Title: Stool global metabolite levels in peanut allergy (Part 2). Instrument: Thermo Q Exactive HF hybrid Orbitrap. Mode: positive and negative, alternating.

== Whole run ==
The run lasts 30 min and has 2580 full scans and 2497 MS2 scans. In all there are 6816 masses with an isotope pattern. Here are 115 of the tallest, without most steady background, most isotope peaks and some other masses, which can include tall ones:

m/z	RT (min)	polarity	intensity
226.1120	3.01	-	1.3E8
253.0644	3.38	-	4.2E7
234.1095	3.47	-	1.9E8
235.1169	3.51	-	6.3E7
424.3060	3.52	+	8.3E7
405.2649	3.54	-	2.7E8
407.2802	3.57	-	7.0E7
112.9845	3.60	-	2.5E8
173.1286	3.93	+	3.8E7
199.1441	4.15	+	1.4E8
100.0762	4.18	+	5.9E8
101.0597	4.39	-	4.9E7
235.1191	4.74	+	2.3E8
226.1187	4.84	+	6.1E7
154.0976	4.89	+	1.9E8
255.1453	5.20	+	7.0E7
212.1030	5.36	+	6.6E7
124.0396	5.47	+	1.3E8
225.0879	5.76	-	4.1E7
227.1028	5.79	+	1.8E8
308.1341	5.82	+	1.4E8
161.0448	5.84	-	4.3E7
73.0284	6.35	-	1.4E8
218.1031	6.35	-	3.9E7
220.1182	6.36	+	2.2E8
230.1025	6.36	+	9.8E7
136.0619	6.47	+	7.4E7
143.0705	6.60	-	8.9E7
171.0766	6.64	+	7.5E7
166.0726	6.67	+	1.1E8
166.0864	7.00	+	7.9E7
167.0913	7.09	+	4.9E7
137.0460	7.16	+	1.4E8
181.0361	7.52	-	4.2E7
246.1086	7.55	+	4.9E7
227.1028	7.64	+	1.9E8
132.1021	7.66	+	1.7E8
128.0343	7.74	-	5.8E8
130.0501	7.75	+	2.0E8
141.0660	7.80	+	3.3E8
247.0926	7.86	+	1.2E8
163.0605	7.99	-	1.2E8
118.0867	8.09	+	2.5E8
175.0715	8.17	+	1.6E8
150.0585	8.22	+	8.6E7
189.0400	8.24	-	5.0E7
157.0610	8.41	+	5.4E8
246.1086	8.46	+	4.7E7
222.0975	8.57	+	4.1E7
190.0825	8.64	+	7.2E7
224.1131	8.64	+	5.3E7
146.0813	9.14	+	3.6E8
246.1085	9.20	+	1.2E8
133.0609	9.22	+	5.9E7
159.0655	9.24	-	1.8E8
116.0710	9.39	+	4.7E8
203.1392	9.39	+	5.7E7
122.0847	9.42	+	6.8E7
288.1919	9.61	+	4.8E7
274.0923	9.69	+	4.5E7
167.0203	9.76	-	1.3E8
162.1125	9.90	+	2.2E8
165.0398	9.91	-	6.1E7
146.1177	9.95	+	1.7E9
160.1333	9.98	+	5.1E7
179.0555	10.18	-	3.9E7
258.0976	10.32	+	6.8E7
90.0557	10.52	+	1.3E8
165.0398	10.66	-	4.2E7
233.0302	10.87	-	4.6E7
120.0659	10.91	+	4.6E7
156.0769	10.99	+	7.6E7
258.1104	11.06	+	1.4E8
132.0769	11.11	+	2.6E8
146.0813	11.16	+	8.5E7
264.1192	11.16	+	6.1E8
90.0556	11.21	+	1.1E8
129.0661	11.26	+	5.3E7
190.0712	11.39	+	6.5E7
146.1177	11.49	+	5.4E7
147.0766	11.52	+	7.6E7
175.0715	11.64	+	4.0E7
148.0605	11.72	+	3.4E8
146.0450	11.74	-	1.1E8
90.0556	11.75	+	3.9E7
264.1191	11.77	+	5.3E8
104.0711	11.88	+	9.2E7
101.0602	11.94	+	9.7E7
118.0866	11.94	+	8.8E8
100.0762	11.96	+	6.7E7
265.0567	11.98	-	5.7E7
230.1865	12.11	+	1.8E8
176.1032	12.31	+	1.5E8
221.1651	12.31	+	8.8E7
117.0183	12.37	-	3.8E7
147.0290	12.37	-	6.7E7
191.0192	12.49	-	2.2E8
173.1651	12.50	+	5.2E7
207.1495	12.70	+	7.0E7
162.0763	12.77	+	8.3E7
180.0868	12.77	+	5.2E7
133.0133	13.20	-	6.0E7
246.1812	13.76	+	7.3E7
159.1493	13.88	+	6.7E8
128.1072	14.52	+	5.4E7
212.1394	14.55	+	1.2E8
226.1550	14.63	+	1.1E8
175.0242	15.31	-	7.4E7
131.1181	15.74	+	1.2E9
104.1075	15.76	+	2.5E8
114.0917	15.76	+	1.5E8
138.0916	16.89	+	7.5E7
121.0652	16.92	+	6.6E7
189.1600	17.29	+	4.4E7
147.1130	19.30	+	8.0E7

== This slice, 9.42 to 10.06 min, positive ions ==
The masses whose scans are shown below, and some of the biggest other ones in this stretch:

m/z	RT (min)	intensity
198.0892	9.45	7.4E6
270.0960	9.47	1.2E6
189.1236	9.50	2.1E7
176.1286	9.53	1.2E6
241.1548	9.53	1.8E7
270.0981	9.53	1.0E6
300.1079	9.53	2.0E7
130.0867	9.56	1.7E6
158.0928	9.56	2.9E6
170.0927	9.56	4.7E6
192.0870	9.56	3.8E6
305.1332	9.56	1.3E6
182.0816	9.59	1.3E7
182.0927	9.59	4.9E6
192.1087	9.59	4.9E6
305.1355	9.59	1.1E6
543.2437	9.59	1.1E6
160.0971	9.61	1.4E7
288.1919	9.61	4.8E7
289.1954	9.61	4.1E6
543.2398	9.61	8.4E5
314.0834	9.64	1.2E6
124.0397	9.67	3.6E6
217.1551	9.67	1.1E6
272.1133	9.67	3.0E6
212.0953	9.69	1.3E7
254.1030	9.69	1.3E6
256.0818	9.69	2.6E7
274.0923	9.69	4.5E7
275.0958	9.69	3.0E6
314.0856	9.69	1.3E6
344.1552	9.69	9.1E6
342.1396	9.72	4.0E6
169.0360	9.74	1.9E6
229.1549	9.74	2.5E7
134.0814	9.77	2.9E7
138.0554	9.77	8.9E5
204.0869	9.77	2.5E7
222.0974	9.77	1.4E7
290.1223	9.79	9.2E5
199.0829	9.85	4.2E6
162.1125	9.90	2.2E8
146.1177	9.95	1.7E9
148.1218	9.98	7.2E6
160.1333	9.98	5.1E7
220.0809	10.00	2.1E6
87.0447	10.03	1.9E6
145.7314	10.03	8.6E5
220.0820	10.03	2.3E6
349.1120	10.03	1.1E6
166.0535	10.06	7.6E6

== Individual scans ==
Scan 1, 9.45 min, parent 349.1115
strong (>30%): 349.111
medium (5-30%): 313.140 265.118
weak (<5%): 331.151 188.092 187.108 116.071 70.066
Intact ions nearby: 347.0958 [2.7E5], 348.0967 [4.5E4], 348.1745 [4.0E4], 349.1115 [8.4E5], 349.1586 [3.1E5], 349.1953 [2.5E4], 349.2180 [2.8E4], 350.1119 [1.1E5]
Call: Small ions: 116.071 C5H10NO2+, 70.066 C4H8N+. Possible markers: 70.066 (proline immonium).

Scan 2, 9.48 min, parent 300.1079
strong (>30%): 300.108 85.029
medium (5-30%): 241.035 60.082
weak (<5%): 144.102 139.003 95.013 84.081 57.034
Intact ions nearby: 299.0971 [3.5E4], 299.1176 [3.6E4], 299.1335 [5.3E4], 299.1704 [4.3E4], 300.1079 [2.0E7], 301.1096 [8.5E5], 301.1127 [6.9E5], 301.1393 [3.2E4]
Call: Likely formula C13H17NO7 ([M+H]+, ion C13H18NO7+). Estimated probability 0.75.
Peak formulas, by exact mass:
  60.082 C3H10N+
  85.029 C4H5O2+
  144.102 C7H14NO2+
  241.035 C10H9O7+ loss of C3H9N
  300.108 precursor

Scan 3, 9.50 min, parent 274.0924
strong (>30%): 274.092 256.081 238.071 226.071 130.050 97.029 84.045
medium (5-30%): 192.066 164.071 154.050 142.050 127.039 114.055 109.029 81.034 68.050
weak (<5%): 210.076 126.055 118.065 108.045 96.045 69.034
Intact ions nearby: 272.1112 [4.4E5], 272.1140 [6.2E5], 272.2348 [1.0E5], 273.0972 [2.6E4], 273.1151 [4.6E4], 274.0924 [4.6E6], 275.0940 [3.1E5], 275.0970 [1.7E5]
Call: Composition C11H16NO7+; not identified further. Estimated probability 0.99. Class: Carboxylic acids and derivatives.
Peak formulas, by exact mass:
  68.050 C4H6N+
  69.034 C4H5O+
  81.034 C5H5O+
  84.045 C4H6NO+
  97.029 C5H5O2+
  109.029 C6H5O2+
  114.055 C5H8NO2+
  127.039 C6H7O3+
  130.050 C5H8NO3+
  142.050 C6H8NO3+
  154.050 C7H8NO3+
  164.071 C9H10NO2+
  192.066 C10H10NO3+
  226.071 C10H12NO5+ loss of CH4O2
  238.071 C11H12NO5+ loss of 2 H2O
  256.081 C11H14NO6+ loss of H2O
  274.092 precursor
Possible structures for C11H17NO8 [M+H-H2O]+ (probability):
  N-Fructosyl pyroglutamate, O=C(O)C1CCC(=O)N1CC1(O)OC(CO)C(O)C1O, p=0.12
  O=C(O)C1CCC(=O)N1CC1(O)OCC(O)C(O)C1O, p=0.07
  O=C(CN1C(=O)CCC1C(=O)O)C(O)C(O)C(O)CO, p=0.04
  something else, p=0.77

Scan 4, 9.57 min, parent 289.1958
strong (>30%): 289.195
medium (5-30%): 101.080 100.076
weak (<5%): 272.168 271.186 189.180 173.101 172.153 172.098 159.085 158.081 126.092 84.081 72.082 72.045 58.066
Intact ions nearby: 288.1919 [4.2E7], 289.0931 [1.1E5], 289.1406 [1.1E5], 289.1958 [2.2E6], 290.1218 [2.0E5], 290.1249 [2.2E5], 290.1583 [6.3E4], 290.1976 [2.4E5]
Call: [M+H]+ of C13H25N3O4; best candidate, uncertain: N1-acetyl,N8-succinylspermidine, CC(=O)NCCCNCCCCNC(=O)CCC(=O)O. What was isolated is the M+1 isotope of that ion. Estimated probability 0.54.

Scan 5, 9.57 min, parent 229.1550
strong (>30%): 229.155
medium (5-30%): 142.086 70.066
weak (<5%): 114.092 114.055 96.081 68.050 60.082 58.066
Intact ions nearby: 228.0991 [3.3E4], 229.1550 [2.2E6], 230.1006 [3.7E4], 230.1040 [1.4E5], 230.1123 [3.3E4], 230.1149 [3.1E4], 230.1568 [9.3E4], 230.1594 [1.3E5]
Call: Composition C11H21N2O3+; not identified further. Estimated probability 0.99. Class: Carboxylic acids and derivatives.
Peak formulas, by exact mass:
  58.066 C3H8N+
  60.082 C3H10N+
  68.050 C4H6N+
  70.066 C4H8N+
  96.081 C6H10N+
  114.055 C5H8NO2+
  114.092 C6H12NO+
  142.086 C7H12NO2+ loss of C4H9NO
  229.155 precursor

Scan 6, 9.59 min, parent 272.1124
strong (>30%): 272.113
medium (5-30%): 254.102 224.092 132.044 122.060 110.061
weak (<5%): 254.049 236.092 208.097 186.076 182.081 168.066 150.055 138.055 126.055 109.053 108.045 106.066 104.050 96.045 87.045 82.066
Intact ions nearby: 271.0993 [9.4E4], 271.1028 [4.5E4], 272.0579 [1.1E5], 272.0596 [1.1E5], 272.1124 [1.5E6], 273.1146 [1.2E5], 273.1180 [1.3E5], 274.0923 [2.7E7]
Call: Ion formula probably C12H18NO6+. Estimated probability 0.76.
Peak formulas, by exact mass:
  82.066 C5H8N+
  87.045 C4H7O2+
  96.045 C5H6NO+
  104.050 C7H6N+
  106.066 C7H8N+
  108.045 C6H6NO+
  109.053 C6H7NO+•
  110.061 C6H8NO+
  122.060 C7H8NO+
  126.055 C6H8NO2+
  132.044 C8H6NO+
  138.055 C7H8NO2+
  150.055 C8H8NO2+
  168.066 C8H10NO3+
  182.081 C9H12NO3+ loss of C3H6O3
  208.097 C11H14NO3+ loss of CH2O2 + H2O
  224.092 C11H14NO4+ loss of CH4O2
  236.092 C12H14NO4+ loss of 2 H2O
  254.102 C12H16NO5+ loss of H2O
  272.113 precursor

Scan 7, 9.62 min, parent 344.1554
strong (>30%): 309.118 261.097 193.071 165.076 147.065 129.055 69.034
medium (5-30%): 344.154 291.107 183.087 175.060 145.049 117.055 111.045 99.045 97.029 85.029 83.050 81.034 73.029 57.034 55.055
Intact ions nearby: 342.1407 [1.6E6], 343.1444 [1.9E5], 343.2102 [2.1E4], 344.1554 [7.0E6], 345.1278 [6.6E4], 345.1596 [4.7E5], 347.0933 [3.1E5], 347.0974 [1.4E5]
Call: Likely formula C12H22O10 ([M+NH4]+, ion C12H26NO10+). Estimated probability 0.90.
Peak formulas, by exact mass:
  55.055 C4H7+
  57.034 C3H5O+
  69.034 C4H5O+
  73.029 C3H5O2+
  81.034 C5H5O+
  83.050 C5H7O+
  85.029 C4H5O2+
  97.029 C5H5O2+
  99.045 C5H7O2+
  111.045 C6H7O2+
  117.055 C5H9O3+
  129.055 C6H9O3+
  145.049 C6H9O4+
  147.065 C6H11O4+
  165.076 C6H13O5+
  175.060 C7H11O5+
  183.087 C6H15O6+
  193.071 C7H13O6+
  261.097 C11H17O7+
  291.107 C12H19O8+ loss of 2 H2O + NH3
  309.118 C12H21O9+ loss of H2O + NH3
  344.154 precursor

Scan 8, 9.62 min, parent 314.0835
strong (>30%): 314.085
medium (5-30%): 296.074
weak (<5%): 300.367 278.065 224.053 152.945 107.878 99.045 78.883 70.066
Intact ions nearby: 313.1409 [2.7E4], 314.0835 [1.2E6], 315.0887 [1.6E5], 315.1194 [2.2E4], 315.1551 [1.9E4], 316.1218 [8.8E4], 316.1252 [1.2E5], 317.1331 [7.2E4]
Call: Tentatively N-Fructosyl pyroglutamate, O=C(O)C1CCC(=O)N1CC1(O)OC(CO)C(O)C1O or a related isomer (C11H17NO8, [M+Na]+). Estimated probability 0.54.
Peak formulas, by exact mass:
  224.053 C8H11NNaO5+ loss of C3H6O3
  296.074 C11H15NNaO7+ loss of H2O
  314.085 precursor
Possible structures for C11H17NO8 [M+Na]+ (probability):
  N-Fructosyl pyroglutamate, O=C(O)C1CCC(=O)N1CC1(O)OC(CO)C(O)C1O, p=0.18
  O=C(O)C1CCC(=O)N1CC1(O)OCC(O)C(O)C1O, p=0.09
  something else, p=0.73

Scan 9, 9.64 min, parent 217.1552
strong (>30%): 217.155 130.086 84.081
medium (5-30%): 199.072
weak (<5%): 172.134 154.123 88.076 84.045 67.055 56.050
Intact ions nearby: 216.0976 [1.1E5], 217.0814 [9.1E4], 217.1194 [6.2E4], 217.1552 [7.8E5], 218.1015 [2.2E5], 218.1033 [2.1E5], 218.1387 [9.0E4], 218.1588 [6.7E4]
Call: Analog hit: N-Methyllysine | CNCCCCC(N)C(=O)O | [M+H]+ | delta +56.0262 | +C3H4O. So [M+H]+ of C10H20N2O3. The formula is firmer than the structure.
Peak formulas, by exact mass:
  56.050 C3H6N+
  67.055 C5H7+
  84.081 C5H10N+
  130.086 C6H12NO2+ loss of C4H9NO
  154.123 C9H16NO+ loss of CH5NO2
  172.134 C9H18NO2+ loss of CH3NO
  217.155 precursor

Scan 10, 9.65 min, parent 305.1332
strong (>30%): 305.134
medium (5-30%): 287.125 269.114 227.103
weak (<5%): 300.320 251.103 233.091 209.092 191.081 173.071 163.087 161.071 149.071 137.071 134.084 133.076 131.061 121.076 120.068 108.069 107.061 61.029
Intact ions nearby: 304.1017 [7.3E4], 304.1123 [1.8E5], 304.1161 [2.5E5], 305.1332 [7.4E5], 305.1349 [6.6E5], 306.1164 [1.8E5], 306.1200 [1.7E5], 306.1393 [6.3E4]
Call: Likely Deoxyfructosazine, OCC(O)C(O)Cc1cnc(C(O)C(O)C(O)CO)cn1 or a close isomer (C12H20N2O7, [M+H]+). Estimated probability 0.78. Class: Diazines.
Peak formulas, by exact mass:
  61.029 C2H5O2+
  107.061 C6H7N2+
  108.069 C6H8N2+•
  120.068 C7H8N2+•
  121.076 C7H9N2+
  131.061 C8H7N2+
  133.076 C8H9N2+
  134.084 C8H10N2+•
  137.071 C7H9N2O+
  149.071 C8H9N2O+
  161.071 C9H9N2O+
  163.087 C9H11N2O+
  173.071 C10H9N2O+
  191.081 C10H11N2O2+
  209.092 C10H13N2O3+
  227.103 C10H15N2O4+ loss of C2H6O3
  233.091 C12H13N2O3+
  251.103 C12H15N2O4+ loss of 3 H2O
  269.114 C12H17N2O5+ loss of 2 H2O
  287.125 C12H19N2O6+ loss of H2O
  305.134 precursor
Possible structures for C12H20N2O7 [M+H]+ (probability):
  Deoxyfructosazine, OCC(O)C(O)Cc1cnc(C(O)C(O)C(O)CO)cn1, p=0.21
  OCC(O)C(O)Cc1cncc(C(O)C(O)C(O)CO)n1, p=0.14
  something else, p=0.65

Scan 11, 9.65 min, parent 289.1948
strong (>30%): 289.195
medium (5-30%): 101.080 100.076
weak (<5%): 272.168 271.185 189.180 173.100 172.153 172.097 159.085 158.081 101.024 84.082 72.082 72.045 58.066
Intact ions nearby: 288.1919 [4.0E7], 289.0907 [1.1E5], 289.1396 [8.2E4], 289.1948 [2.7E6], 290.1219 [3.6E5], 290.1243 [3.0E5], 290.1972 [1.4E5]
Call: [M+H]+ of C13H25N3O4; best candidate, uncertain: N1-acetyl,N8-succinylspermidine, CC(=O)NCCCNCCCCNC(=O)CCC(=O)O. What was isolated is the M+1 isotope of that ion. Estimated probability 0.53.

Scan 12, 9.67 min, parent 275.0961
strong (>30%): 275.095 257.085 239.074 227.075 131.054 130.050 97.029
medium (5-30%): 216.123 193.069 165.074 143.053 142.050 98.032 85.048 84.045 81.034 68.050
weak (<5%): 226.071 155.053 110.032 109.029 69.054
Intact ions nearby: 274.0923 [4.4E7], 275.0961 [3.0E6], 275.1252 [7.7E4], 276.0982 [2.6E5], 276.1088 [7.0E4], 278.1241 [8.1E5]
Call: Ion formula probably C11H16NO7+. What was isolated is the M+1 isotope of that ion.

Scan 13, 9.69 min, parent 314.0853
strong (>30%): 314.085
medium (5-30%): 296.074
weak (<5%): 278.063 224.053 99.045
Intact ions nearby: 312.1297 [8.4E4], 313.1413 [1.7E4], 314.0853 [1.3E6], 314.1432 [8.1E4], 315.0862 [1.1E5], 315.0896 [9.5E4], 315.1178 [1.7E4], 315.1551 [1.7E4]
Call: Tentatively N-Fructosyl pyroglutamate, O=C(O)C1CCC(=O)N1CC1(O)OC(CO)C(O)C1O or a related isomer (C11H17NO8, [M+Na]+). Estimated probability 0.55.
Peak formulas, by exact mass:
  224.053 C8H11NNaO5+ loss of C3H6O3
  296.074 C11H15NNaO7+ loss of H2O
  314.085 precursor
Possible structures for C11H17NO8 [M+Na]+ (probability):
  N-Fructosyl pyroglutamate, O=C(O)C1CCC(=O)N1CC1(O)OC(CO)C(O)C1O, p=0.18
  O=C(O)C1CCC(=O)N1CC1(O)OCC(O)C(O)C1O, p=0.09
  something else, p=0.73

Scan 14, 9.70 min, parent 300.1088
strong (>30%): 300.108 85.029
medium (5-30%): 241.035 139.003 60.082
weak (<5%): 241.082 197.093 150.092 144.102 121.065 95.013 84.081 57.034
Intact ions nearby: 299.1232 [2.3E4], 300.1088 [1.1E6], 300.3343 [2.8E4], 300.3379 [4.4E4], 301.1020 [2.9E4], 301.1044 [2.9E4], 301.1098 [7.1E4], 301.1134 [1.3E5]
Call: Likely formula C13H17NO7 ([M+H]+, ion C13H18NO7+). Estimated probability 0.75.
Peak formulas, by exact mass:
  60.082 C3H10N+
  84.081 C5H10N+
  85.029 C4H5O2+
  144.102 C7H14NO2+
  241.035 C10H9O7+ loss of C3H9N
  300.108 precursor

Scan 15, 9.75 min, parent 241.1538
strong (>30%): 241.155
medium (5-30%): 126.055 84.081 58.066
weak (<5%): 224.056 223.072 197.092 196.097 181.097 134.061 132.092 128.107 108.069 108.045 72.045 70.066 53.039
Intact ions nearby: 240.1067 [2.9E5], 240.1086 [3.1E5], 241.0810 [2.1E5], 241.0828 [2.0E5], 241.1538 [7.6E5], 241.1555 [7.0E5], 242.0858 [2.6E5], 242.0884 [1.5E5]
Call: Composition C12H21N2O3+; not identified further. Estimated probability 1.00. Class: Carboxylic acids and derivatives.
Peak formulas, by exact mass:
  58.066 C3H8N+
  70.066 C4H8N+
  72.045 C3H6NO+
  84.081 C5H10N+
  108.045 C6H6NO+
  126.055 C6H8NO2+
  128.107 C7H14NO+
  181.097 C9H13N2O2+ loss of C3H8O
  196.097 C10H14NO3+ loss of C2H7N
  197.092 C9H13N2O3+ loss of C3H8
  241.155 precursor

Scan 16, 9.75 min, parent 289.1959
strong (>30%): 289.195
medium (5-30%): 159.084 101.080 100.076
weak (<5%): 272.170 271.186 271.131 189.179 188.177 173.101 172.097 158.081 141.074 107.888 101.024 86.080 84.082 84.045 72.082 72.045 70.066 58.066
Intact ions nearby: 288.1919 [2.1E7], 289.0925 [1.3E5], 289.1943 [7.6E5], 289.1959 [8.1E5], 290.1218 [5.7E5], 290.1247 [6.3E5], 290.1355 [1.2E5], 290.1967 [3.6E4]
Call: Ion formula probably C13H26N3O4+. What was isolated is the M+1 isotope of that ion. Estimated probability 0.63. The spectrum may be mixed.

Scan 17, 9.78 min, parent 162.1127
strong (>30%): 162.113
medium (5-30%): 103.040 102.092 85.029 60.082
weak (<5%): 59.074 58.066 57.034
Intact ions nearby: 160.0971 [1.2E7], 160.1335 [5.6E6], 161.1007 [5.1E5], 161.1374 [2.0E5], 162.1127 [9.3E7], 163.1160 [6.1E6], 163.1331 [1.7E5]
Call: Composition C7H16NO3+; not identified further. Estimated probability 1.00. Class: Organonitrogen compounds.
Peak formulas, by exact mass:
  57.034 C3H5O+
  58.066 C3H8N+
  60.082 C3H10N+
  85.029 C4H5O2+
  102.092 C5H12NO+ loss of C2H4O2
  103.040 C4H7O3+ loss of C3H9N
  162.113 precursor

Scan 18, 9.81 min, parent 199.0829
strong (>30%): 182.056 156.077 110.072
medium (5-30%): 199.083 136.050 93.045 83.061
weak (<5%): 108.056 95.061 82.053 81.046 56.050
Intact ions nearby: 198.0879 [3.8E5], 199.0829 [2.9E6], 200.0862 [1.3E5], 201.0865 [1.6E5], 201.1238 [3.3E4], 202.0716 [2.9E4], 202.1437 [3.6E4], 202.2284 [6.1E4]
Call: Likely 2-(carbamoylamino)-3-(1H-imidazol-5-yl)propanoic acid, NC(=O)NC(Cc1cnc[nH]1)C(=O)O (C7H10N4O3, [M+H]+). Estimated probability 0.73. Class: Carboxylic acids and derivatives.
Peak formulas, by exact mass:
  83.061 C4H7N2+
  93.045 C5H5N2+
  95.061 C5H7N2+
  110.072 C5H8N3+ histidine immonium
  136.050 C6H6N3O+ loss of CH5NO2
  156.077 C6H10N3O2+ loss of HNCO
  182.056 C7H8N3O3+ loss of NH3
  199.083 precursor
Possible structures for C7H10N4O3 [M+H]+ (probability):
  2-(carbamoylamino)-3-(1H-imidazol-5-yl)propanoic acid, NC(=O)NC(Cc1cnc[nH]1)C(=O)O, p=0.73
  something else, p=0.27

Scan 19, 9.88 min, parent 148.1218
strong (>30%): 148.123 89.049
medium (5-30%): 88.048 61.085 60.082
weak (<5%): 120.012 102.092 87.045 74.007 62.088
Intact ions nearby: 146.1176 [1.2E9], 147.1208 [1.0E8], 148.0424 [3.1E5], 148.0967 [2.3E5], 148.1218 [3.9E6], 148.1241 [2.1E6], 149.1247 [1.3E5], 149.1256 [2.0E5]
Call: Losses from the precursor: C3H9N to 89.049.

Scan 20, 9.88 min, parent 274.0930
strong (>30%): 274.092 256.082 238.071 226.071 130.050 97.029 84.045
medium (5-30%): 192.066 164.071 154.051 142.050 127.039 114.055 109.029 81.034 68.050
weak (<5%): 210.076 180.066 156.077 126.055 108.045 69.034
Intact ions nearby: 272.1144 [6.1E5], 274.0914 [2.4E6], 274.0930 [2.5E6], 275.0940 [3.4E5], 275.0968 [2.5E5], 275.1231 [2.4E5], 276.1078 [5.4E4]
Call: Composition C11H16NO7+; not identified further. Estimated probability 0.99. Class: Carboxylic acids and derivatives.
Peak formulas, by exact mass:
  68.050 C4H6N+
  69.034 C4H5O+
  81.034 C5H5O+
  84.045 C4H6NO+
  97.029 C5H5O2+
  109.029 C6H5O2+
  114.055 C5H8NO2+
  127.039 C6H7O3+
  130.050 C5H8NO3+
  142.050 C6H8NO3+
  154.051 C7H8NO3+
  164.071 C9H10NO2+
  192.066 C10H10NO3+
  226.071 C10H12NO5+ loss of CH4O2
  238.071 C11H12NO5+ loss of 2 H2O
  256.082 C11H14NO6+ loss of H2O
  274.092 precursor
Possible structures for C11H17NO8 [M+H-H2O]+ (probability):
  N-Fructosyl pyroglutamate, O=C(O)C1CCC(=O)N1CC1(O)OC(CO)C(O)C1O, p=0.12
  O=C(O)C1CCC(=O)N1CC1(O)OCC(O)C(O)C1O, p=0.07
  O=C(CN1C(=O)CCC1C(=O)O)C(O)C(O)C(O)CO, p=0.04
  something else, p=0.77

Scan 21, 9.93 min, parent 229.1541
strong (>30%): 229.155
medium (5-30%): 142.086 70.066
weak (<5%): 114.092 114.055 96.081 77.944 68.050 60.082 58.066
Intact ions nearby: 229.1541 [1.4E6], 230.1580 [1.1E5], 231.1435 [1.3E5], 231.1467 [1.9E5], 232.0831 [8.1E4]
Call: Composition C11H21N2O3+; not identified further. Estimated probability 0.99. Class: Carboxylic acids and derivatives.
Peak formulas, by exact mass:
  58.066 C3H8N+
  60.082 C3H10N+
  68.050 C4H6N+
  70.066 C4H8N+
  96.081 C6H10N+
  114.092 C6H12NO+
  142.086 C7H12NO2+ loss of C4H9NO
  229.155 precursor

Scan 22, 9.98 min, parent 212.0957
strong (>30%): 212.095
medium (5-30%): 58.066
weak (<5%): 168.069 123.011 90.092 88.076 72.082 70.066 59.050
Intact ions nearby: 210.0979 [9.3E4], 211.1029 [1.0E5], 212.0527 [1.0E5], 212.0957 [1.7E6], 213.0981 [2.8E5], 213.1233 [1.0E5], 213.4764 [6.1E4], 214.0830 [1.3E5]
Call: Composition C7H18NO4S+; not identified further. Estimated probability 1.00. Class: Organic sulfonic acids and derivatives.
Peak formulas, by exact mass:
  58.066 C3H8N+
  59.050 C3H7O+
  70.066 C4H8N+
  72.082 C4H10N+
  88.076 C4H10NO+
  90.092 C4H12NO+
  123.011 C3H7O3S+ loss of C4H11NO
  168.069 C5H14NO3S+ loss of C2H4O
  212.095 precursor

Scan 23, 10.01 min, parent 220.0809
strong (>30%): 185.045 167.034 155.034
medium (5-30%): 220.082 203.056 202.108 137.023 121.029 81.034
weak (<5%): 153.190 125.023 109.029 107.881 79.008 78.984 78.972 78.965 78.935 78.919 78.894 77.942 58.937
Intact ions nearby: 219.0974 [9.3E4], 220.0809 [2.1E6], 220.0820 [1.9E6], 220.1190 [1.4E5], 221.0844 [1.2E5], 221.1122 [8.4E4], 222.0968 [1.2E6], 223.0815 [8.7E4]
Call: Likely formula C8H10O6 ([M+NH4]+, ion C8H14NO6+). Estimated probability 0.90.
Peak formulas, by exact mass:
  81.034 C5H5O+
  109.029 C6H5O2+
  121.029 C7H5O2+
  137.023 C7H5O3+
  155.034 C7H7O4+
  167.034 C8H7O4+ loss of 2 H2O + NH3
  185.045 C8H9O5+ loss of H2O + NH3
  203.056 C8H11O6+ loss of NH3
  220.082 precursor
Possible structures for C8H10O6 [M+NH4]+ (probability):
  5-(1,2,3-trihydroxypropyl)furan-2-carboxylic acid, O=C(O)c1ccc(C(O)C(O)CO)o1, p=0.48
  6-(1,2-dihydroxyethyl)oxepane-3,4,5-trione, O=C1COCC(C(O)CO)C(=O)C1=O, p=0.10
  O=C1C=C2C(O)C(CO)OC(O)C2O1, p=0.06
  something else, p=0.36

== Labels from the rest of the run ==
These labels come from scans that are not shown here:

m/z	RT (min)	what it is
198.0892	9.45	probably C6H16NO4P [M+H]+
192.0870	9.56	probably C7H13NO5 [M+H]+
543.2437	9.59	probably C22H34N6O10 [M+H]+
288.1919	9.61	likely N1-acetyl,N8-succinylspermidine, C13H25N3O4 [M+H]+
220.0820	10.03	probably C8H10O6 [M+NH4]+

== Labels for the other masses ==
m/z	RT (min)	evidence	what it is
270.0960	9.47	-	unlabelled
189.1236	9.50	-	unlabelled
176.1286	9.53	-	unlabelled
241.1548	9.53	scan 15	C12H21N2O3+
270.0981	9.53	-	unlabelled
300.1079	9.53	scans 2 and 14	probably C13H17NO7 [M+H]+
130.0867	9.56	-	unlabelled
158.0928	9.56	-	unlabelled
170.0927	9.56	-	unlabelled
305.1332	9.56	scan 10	likely Deoxyfructosazine or an isomer, C12H20N2O7 [M+H]+
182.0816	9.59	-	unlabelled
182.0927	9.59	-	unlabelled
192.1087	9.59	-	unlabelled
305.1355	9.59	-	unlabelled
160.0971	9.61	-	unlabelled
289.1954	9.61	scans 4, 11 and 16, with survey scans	probably an isotope peak of 288.1919
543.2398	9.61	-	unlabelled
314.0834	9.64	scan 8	tentatively N-Fructosyl pyroglutamate or an isomer, C11H17NO8 [M+Na]+
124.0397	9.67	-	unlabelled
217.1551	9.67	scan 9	probably C10H20N2O3 [M+H]+
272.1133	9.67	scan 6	tentatively C12H18NO6+
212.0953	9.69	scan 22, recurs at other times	C7H18NO4S+ (perhaps background, or a peak's tail)
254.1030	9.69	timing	probably an in-source fragment of the molecule that gives 272.1133 (tentatively C12H18NO6+)
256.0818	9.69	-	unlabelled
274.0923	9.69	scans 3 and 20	C11H16NO7+
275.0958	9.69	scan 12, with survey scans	probably an isotope peak of 274.0923
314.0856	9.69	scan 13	tentatively N-Fructosyl pyroglutamate or an isomer, C11H17NO8 [M+Na]+
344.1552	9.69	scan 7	probably C12H22O10 [M+NH4]+
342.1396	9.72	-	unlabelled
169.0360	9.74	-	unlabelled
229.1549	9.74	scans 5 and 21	C11H21N2O3+
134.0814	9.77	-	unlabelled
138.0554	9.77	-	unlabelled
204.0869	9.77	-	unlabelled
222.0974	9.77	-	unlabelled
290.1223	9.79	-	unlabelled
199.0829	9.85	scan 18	likely 2-(carbamoylamino)-3-(1H-imidazol-5-yl)propanoic acid, C7H10N4O3 [M+H]+
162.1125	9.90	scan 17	C7H16NO3+
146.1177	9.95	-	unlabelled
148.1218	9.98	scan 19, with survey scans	probably an isotope peak of 146.1177
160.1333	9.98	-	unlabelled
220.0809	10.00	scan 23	probably C8H10O6 [M+NH4]+
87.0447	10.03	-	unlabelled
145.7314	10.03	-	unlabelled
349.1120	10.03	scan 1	unlabelled
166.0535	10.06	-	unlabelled